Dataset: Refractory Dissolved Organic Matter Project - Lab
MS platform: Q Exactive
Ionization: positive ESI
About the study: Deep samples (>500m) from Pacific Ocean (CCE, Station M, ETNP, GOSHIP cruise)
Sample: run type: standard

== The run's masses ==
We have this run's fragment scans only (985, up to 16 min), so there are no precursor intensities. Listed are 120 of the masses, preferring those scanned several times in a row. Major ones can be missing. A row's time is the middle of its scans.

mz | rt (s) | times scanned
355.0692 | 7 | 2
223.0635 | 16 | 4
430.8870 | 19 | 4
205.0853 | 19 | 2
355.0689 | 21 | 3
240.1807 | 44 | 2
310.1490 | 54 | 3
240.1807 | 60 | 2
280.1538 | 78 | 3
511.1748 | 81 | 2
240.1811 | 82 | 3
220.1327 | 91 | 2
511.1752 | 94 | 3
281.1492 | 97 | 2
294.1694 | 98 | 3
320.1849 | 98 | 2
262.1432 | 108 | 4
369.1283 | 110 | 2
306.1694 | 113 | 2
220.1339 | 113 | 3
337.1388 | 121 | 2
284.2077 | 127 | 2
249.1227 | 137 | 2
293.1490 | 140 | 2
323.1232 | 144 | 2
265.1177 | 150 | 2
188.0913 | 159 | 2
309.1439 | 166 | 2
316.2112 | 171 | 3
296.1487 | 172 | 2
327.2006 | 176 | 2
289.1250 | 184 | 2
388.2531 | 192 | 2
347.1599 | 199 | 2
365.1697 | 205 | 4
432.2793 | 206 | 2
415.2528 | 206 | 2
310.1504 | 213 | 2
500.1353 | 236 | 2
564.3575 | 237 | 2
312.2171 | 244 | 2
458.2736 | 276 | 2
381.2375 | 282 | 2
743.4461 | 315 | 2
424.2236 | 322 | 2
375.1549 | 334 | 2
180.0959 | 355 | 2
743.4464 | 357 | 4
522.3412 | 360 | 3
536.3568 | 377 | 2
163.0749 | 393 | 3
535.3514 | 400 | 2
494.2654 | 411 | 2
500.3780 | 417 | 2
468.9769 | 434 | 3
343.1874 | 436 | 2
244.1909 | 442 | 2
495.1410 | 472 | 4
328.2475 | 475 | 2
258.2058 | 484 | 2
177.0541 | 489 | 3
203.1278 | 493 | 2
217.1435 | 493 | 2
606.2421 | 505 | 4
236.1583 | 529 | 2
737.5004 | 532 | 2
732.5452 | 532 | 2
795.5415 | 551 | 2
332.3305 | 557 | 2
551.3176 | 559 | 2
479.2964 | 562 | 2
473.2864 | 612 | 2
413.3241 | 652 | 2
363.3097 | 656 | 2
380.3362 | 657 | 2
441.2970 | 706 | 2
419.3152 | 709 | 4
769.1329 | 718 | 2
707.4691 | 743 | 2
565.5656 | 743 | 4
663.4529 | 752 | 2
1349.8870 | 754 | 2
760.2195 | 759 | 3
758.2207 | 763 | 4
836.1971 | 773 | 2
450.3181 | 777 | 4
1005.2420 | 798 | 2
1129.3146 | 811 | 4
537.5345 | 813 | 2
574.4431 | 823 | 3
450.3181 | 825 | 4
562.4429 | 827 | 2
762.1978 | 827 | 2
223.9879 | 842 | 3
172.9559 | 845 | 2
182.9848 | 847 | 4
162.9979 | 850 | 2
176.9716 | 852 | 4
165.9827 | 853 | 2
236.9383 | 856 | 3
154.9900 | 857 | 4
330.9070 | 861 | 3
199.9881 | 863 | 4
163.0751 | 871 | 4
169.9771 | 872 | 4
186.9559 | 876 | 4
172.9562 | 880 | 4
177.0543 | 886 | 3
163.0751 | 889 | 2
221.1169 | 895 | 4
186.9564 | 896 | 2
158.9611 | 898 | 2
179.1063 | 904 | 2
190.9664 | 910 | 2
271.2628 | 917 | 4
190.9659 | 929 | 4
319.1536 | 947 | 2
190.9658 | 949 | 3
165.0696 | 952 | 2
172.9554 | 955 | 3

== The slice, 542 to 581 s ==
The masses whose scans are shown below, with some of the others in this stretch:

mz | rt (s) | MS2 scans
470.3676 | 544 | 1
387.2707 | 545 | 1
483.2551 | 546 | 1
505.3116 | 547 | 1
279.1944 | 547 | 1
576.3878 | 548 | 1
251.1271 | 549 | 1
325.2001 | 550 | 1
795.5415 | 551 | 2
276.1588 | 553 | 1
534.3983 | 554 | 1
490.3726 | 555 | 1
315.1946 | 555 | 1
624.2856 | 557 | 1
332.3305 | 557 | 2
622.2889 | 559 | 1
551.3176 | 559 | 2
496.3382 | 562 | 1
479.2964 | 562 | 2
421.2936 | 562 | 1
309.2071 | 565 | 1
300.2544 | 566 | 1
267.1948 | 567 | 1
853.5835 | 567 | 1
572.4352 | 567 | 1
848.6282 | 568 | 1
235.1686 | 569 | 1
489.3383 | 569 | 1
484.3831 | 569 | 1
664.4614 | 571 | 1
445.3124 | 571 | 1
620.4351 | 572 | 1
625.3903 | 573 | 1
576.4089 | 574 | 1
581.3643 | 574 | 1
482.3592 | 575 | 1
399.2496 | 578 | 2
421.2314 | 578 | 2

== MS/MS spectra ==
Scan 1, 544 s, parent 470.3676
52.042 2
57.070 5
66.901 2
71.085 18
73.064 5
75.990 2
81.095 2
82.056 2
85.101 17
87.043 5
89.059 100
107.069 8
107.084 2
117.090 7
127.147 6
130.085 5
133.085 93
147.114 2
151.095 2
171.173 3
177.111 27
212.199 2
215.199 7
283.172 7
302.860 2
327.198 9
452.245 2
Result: Tentatively CCCCCCCCCOCCOCCOCCOCCOCCOCCOCCO (C23H48O8, [M+NH4]+). Likely class: Organooxygen compounds.
Assigned peaks:
57.070 C4H9+
71.085 C5H11+
73.064 C4H9O+
85.101 C6H13+
87.043 C4H7O2+
89.059 C4H9O2+
107.069 C4H11O3+
117.090 C6H13O2+
127.147 C9H19+
133.085 C6H13O3+
177.111 C8H17O4+
215.199 C13H27O2+
Candidates for C23H48O8 [M+NH4]+, with the chance of each:
CCCCCCCCCOCCOCCOCCOCCOCCOCCOCCO, p=0.60
other, p=0.40

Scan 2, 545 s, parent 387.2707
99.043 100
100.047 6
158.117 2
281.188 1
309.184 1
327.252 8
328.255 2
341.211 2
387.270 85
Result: C19H40NaO6+; most likely C19H40O6 as [M+Na]+. No structure assigned. Likely class: Organooxygen compounds. Another ion of the same compound would help confirm this.
Assigned peaks:
99.043 C5H7O2+
327.252 C19H35O4+
387.270 precursor

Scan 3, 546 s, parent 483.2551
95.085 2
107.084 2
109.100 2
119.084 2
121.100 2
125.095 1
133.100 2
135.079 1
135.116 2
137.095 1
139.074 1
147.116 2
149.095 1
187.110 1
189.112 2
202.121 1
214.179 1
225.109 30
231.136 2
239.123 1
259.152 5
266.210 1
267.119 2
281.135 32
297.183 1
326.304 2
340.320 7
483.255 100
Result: C23H40NaO9+; most likely C23H40O9 as [M+Na]+. No structure assigned.
Assigned peaks:
95.085 C7H11+
107.084 C8H11+
109.100 C8H13+
119.084 C9H11+
121.100 C9H13+
125.095 C8H13O+
133.100 C10H13+
135.079 C9H11O+
135.116 C10H15+
137.095 C9H13O+
147.116 C11H15+
149.095 C10H13O+
189.112 C9H17O4+
225.109 C10H18NaO4+
231.136 C15H19O2+
259.152 C13H23O5+
267.119 C12H20NaO5+
281.135 C13H22NaO5+
483.255 precursor

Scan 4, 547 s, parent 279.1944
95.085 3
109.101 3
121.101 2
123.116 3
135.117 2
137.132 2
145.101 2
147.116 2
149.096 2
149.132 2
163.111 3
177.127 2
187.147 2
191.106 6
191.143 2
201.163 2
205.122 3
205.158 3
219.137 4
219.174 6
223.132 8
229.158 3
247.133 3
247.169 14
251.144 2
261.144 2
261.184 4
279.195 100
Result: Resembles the [M+H]+ spectrum of Methyl jasmonate (CCC=CCC1C(=O)CCC1CC(=O)OC, m/z 225.1485); the precursor differs by +C4H6. (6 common, 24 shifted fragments) So [M+H]+ of C17H26O3. The formula is firmer than the structure.
Assigned peaks:
95.085 C7H11+
109.101 C8H13+
121.101 C9H13+
123.116 C9H15+
135.117 C10H15+
137.132 C10H17+
145.101 C11H13+
147.116 C11H15+
149.096 C10H13O+
149.132 C11H17+
163.111 C11H15O+
177.127 C12H17O+
187.147 C14H19+
191.106 C12H15O2+
201.163 C15H21+
205.122 C13H17O2+
205.158 C14H21O+
219.137 C14H19O2+
219.174 C15H23O+
223.132 C13H19O3+
229.158 C16H21O+
247.169 C16H23O2+
261.184 C17H25O2+
279.195 precursor

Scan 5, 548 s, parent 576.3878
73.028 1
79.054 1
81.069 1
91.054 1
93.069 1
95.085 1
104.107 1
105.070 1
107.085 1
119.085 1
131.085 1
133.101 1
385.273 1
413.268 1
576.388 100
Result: Ion formula probably C33H54NO7+.
Assigned peaks:
73.028 C3H5O2+
79.054 C6H7+
81.069 C6H9+
91.054 C7H7+
93.069 C7H9+
95.085 C7H11+
104.107 C5H14NO+
105.070 C8H9+
107.085 C8H11+
119.085 C9H11+
131.085 C10H11+
133.101 C10H13+
385.273 C25H37O3+
576.388 precursor

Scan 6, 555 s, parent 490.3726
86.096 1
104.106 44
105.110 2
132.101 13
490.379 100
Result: [M+H]+ of C26H51NO7; probably LDGCC 16:0, CCCCCCCCCCCCCCCC(=O)OCC(O)COC(OCC[N+](C)(C)C)C(=O)[O-] or a near isomer.
Assigned peaks:
104.106 C5H14NO+
132.101 C6H14NO2+

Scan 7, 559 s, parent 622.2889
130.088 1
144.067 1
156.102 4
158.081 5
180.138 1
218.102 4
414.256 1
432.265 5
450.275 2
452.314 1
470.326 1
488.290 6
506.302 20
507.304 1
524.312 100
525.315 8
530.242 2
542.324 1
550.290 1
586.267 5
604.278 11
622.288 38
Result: Neutral losses: H2O to 604.278, H3PO4 to 524.312. Small ions: 158.081 C7H12NO3+. Formula: undetermined. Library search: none.

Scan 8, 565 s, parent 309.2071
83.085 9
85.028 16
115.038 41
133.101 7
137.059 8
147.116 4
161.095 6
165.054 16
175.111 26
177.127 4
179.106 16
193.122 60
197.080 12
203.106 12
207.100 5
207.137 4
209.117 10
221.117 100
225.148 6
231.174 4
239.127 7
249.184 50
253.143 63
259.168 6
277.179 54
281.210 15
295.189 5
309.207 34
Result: Small ions: 137.059 C8H9O2+, 133.101 C10H13+, 115.038 C5H7O3+, 85.028 C4H5O2+, 83.085 C6H11+. Formula: undetermined. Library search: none.

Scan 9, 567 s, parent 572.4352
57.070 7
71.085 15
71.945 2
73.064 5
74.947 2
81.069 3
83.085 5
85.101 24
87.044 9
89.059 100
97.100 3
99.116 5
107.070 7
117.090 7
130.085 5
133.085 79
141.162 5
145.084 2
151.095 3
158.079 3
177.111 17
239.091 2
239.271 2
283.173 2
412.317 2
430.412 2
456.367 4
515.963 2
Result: [M+NH4]+ of C28H58O10; a weak lead is CCCCCCCCCCOCCOCCOCCOCCOCCOCCOCCOCCOCCO or something close to it. Likely class: Organooxygen compounds.
Assigned peaks:
57.070 C4H9+
71.085 C5H11+
73.064 C4H9O+
83.085 C6H11+
85.101 C6H13+
87.044 C4H7O2+
89.059 C4H9O2+
99.116 C7H15+
107.070 C4H11O3+
117.090 C6H13O2+
133.085 C6H13O3+
141.162 C10H21+
177.111 C8H17O4+

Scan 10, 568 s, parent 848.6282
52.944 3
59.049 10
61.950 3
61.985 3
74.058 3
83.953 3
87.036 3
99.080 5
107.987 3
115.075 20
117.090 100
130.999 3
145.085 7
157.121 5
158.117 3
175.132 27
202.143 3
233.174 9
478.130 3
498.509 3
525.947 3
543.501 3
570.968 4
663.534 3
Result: Likely CC(O)COC(C)COC(C)COC(C)COC(C)COC(C)COC(C)COC(C)COC(C)COC(C)COC(C)COC(C)COC(C)COC(C)CO (C42H86O15, [M+NH4]+). Likely class: Organooxygen compounds.
Assigned peaks:
59.049 C3H7O+
99.080 C6H11O+
115.075 C6H11O2+
117.090 C6H13O2+
145.085 C7H13O3+
157.121 C9H17O2+
175.132 C9H19O3+
233.174 C12H25O4+
Candidates for C42H86O15 [M+NH4]+, with the chance of each:
CC(O)COC(C)COC(C)COC(C)COC(C)COC(C)COC(C)COC(C)COC(C)COC(C)COC(C)COC(C)COC(C)COC(C)CO, p=0.75
other, p=0.25

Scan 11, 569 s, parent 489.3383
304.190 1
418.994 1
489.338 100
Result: Ion formula C24H50NaO8+; adduct and structure open. Another ion of the same compound would help confirm this.

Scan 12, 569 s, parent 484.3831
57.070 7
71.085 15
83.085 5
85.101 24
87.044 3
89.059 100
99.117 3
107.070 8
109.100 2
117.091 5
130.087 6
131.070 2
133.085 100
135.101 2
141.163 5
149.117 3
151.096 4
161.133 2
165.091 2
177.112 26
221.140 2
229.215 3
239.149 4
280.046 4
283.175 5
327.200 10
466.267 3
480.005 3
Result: [M+NH4]+ of C24H50O8; a weak lead is CCCCCCCCCCOCCOCCOCCOCCOCCOCCOCCO or something close to it. Likely class: Organooxygen compounds.
Assigned peaks:
57.070 C4H9+
71.085 C5H11+
83.085 C6H11+
85.101 C6H13+
89.059 C4H9O2+
107.070 C4H11O3+
117.091 C6H13O2+
133.085 C6H13O3+
141.163 C10H21+
177.112 C8H17O4+
327.200 C14H31O8+

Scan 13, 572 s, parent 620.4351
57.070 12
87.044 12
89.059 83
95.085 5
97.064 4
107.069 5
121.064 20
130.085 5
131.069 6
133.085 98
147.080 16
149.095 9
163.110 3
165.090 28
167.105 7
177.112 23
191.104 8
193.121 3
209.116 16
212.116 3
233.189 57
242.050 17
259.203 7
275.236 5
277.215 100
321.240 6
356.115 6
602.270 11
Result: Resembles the [M+NH4]+ spectrum of Nonoxynol-9 (CCCCCCCCCc1ccc(OCCOCCOCCOCCOCCOCCOCCOCCOCCO)cc1, m/z 634.4525); the precursor differs by -CH2. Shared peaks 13, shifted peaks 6. Formula C32H58O10, [M+NH4]+. Most simply one CH2 fewer (demethylated form or lower homolog), position undetermined. The formula is firmer than the structure.
Assigned peaks:
57.070 C4H9+
87.044 C4H7O2+
89.059 C4H9O2+
107.069 C4H11O3+
121.064 C8H9O+
133.085 C6H13O3+
147.080 C10H11O+
149.095 C10H13O+
163.110 C11H15O+
165.090 C10H13O2+
177.112 C8H17O4+
193.121 C12H17O2+
209.116 C12H17O3+
233.189 C16H25O+
277.215 C18H29O2+
321.240 C20H33O3+

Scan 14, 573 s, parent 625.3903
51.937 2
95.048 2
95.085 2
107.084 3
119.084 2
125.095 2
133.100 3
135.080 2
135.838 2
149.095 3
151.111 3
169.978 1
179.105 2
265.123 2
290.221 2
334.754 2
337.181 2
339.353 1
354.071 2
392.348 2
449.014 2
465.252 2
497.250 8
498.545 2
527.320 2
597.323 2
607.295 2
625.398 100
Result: Elutes with scan 13, and the two masses fit one molecule, C32H58O10, as [M+NH4]+ there and [M+Na]+ here. Without that clue: Small ions: 151.111 C10H15O+, 135.080 C9H11O+, 125.095 C8H13O+, 95.048 C6H7O+. Formula: undetermined. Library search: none.

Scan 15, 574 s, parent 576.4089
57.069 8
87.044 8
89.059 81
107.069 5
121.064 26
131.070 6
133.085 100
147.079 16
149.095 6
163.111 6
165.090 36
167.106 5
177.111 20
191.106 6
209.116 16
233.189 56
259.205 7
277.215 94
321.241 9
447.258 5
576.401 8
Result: Tentatively Anapoe-X-114, CC(C)(C)CC(C)(C)c1ccc(OCCOCCOCCOCCOCCOCCOCCOCCO)cc1 (C30H54O9, [M+NH4]+).
Assigned peaks:
57.069 C4H9+
87.044 C4H7O2+
89.059 C4H9O2+
107.069 C4H11O3+
121.064 C8H9O+
131.070 C6H11O3+
133.085 C6H13O3+
147.079 C10H11O+
149.095 C10H13O+
163.111 C11H15O+
165.090 C10H13O2+
167.106 C10H15O2+
177.111 C8H17O4+
191.106 C12H15O2+
209.116 C12H17O3+
233.189 C16H25O+
259.205 C18H27O+
277.215 C18H29O2+
447.258 C22H39O9+
Candidates for C30H54O9 [M+NH4]+, with the chance of each:
Anapoe-X-114, CC(C)(C)CC(C)(C)c1ccc(OCCOCCOCCOCCOCCOCCOCCOCCO)cc1, p=0.52
CCCCCCCCc1ccc(OCCOCCOCCOCCOCCOCCOCCOCCO)cc1, p=0.11
other, p=0.37

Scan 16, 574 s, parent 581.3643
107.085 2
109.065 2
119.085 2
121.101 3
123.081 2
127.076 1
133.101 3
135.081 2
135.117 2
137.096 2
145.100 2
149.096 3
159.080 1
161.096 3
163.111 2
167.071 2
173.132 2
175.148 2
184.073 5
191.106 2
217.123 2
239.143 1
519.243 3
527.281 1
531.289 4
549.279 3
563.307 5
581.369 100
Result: Appears at about the same time as scan 15, and together they fit one molecule, C30H54O9, as [M+NH4]+ there and [M+Na]+ here. Going by this scan only: Small ions: 173.132 C13H17+, 163.111 C11H15O+, 145.100 C11H13+, 121.101 C9H13+, 119.085 C9H11+, 109.065 C7H9O+, 107.085 C8H11+. Formula: undetermined. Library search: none.

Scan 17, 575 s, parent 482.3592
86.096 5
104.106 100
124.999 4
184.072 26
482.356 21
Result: Probably LPC O-16:0, C24H52NO6P, as [M+H]+.
Assigned peaks:
86.096 C5H12N+
104.106 C5H14NO+
124.999 C2H6O4P+
184.072 C5H15NO4P+
482.356 precursor

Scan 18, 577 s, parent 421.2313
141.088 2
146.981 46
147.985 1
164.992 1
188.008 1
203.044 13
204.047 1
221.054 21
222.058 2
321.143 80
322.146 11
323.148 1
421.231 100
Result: C18H39NaO7P+; most likely C18H39O7P as [M+Na]+. No structure assigned.
Assigned peaks:
146.981 C2H5NaO4P+
203.044 C6H13NaO4P+
221.054 C6H15NaO5P+
321.143 C12H27NaO6P+
421.231 precursor
Candidates for C18H39O7P [M+Na]+, with the chance of each:
Tri(butoxyethyl)phosphate, CCCCOCCOP(=O)(OCCOCCCC)OCCOCCCC, p=0.17
other, p=0.83

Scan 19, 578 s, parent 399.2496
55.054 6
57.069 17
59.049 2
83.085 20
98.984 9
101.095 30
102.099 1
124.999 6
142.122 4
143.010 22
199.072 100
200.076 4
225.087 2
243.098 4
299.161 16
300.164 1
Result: Elutes with scan 18, and together they fit one molecule, C18H39O7P, as [M+Na]+ there and [M+H]+ here. Neutral formula C18H39O7P ([M+H]+); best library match Tri(butoxyethyl)phosphate, SMILES CCCCOCCOP(=O)(OCCOCCCC)OCCOCCCC. Belongs to Organic phosphoric acids and derivatives.
Assigned peaks:
57.069 C4H9+
59.049 C3H7O+
83.085 C6H11+
98.984 H4O4P+
101.095 C6H13O+
124.999 C2H6O4P+
143.010 C2H8O5P+
199.072 C6H16O5P+
225.087 C8H18O5P+
243.098 C8H20O6P+
299.161 C12H28O6P+

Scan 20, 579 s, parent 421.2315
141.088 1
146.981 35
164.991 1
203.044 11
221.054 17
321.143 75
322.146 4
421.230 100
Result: Appears at about the same time as scan 19, and together they fit one molecule, C18H39O7P, as [M+H]+ there and [M+Na]+ here. So this ion is probably C18H39NaO7P+.
Assigned peaks:
141.088 C6H14NaO2+
146.981 C2H5NaO4P+
164.991 C2H7NaO5P+
203.044 C6H13NaO4P+
221.054 C6H15NaO5P+
321.143 C12H27NaO6P+
421.230 precursor

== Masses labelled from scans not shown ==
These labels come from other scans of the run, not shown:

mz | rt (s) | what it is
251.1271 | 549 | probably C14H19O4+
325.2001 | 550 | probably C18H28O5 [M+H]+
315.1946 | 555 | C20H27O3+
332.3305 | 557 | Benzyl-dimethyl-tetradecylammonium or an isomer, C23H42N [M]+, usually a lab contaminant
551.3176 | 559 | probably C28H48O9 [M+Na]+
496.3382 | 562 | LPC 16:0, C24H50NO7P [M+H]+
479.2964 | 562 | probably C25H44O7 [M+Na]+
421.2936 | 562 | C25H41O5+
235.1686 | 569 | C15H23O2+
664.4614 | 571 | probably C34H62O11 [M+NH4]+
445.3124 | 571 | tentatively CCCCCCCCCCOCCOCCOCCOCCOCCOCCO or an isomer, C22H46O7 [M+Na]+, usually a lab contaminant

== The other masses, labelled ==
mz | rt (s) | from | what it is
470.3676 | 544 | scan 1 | tentatively CCCCCCCCCOCCOCCOCCOCCOCCOCCOCCO, C23H48O8 [M+NH4]+, usually a lab contaminant
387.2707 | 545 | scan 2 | probably C19H40O6 [M+Na]+
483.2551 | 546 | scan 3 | probably C23H40O9 [M+Na]+
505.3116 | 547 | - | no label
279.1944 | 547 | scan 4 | probably C17H26O3 [M+H]+
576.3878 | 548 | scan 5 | tentatively C33H54NO7+
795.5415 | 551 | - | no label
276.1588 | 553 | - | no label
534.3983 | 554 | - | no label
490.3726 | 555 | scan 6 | likely LDGCC 16:0 or an isomer, C26H51NO7 [M+H]+
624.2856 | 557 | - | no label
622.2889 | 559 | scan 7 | no label
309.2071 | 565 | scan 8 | no label
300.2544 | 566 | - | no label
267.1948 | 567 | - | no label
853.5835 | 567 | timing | probably [M+Na]+ of the molecule that gives 848.6282 (C42H86O15), usually a lab contaminant
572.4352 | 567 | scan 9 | tentatively CCCCCCCCCCOCCOCCOCCOCCOCCOCCOCCOCCOCCO or an isomer, C28H58O10 [M+NH4]+, usually a lab contaminant
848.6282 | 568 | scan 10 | likely CC(O)COC(C)COC(C)COC(C)COC(C)COC(C)COC(C)COC(C)COC(C)COC(C)COC(C)COC(C)COC(C)COC(C)CO, C42H86O15 [M+NH4]+, usually a lab contaminant
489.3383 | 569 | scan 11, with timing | probably [M+Na]+ of the molecule that gives 484.3831 (tentatively CCCCCCCCCCOCCOCCOCCOCCOCCOCCOCCO or an isomer), usually a lab contaminant
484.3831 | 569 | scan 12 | tentatively CCCCCCCCCCOCCOCCOCCOCCOCCOCCOCCO or an isomer, C24H50O8 [M+NH4]+, usually a lab contaminant
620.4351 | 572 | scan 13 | probably C32H58O10 [M+NH4]+
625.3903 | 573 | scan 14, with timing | probably [M+Na]+ of the molecule that gives 620.4351 (C32H58O10)
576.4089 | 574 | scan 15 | tentatively Anapoe-X-114, C30H54O9 [M+NH4]+, usually a lab contaminant
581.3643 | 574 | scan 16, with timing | probably [M+Na]+ of the molecule that gives 576.4089 (tentatively Anapoe-X-114), usually a lab contaminant
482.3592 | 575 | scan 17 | likely LPC O-16:0, C24H52NO6P [M+H]+
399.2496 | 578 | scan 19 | putatively Tri(butoxyethyl)phosphate, C18H39O7P [M+H]+, usually a lab contaminant
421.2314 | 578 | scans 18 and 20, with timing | probably [M+Na]+ of the molecule that gives 399.2496 (putatively Tri(butoxyethyl)phosphate), usually a lab contaminant

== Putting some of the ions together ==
- At 568 s, 2 masses probably come from one molecule, likely CC(O)COC(C)COC(C)COC(C)COC(C)COC(C)COC(C)COC(C)COC(C)COC(C)COC(C)COC(C)COC(C)COC(C)CO (C42H86O15), usually a lab contaminant: 848.6282 [M+NH4]+ and 853.5835 [M+Na]+.
- At 569 s, 2 masses probably come from one molecule, tentatively CCCCCCCCCCOCCOCCOCCOCCOCCOCCOCCO or an isomer (C24H50O8), usually a lab contaminant: 484.3831 [M+NH4]+ and 489.3383 [M+Na]+.
- At 572 s, 2 masses probably come from one molecule, C32H58O10: 620.4351 [M+NH4]+ and 625.3903 [M+Na]+.
- At 574 s, 2 masses probably come from one molecule, tentatively Anapoe-X-114 (C30H54O9), usually a lab contaminant: 576.4089 [M+NH4]+ and 581.3643 [M+Na]+.
- At 578 s, 2 masses probably come from one molecule, putatively Tri(butoxyethyl)phosphate (C18H39O7P), usually a lab contaminant: 399.2496 [M+H]+ and 421.2314 [M+Na]+.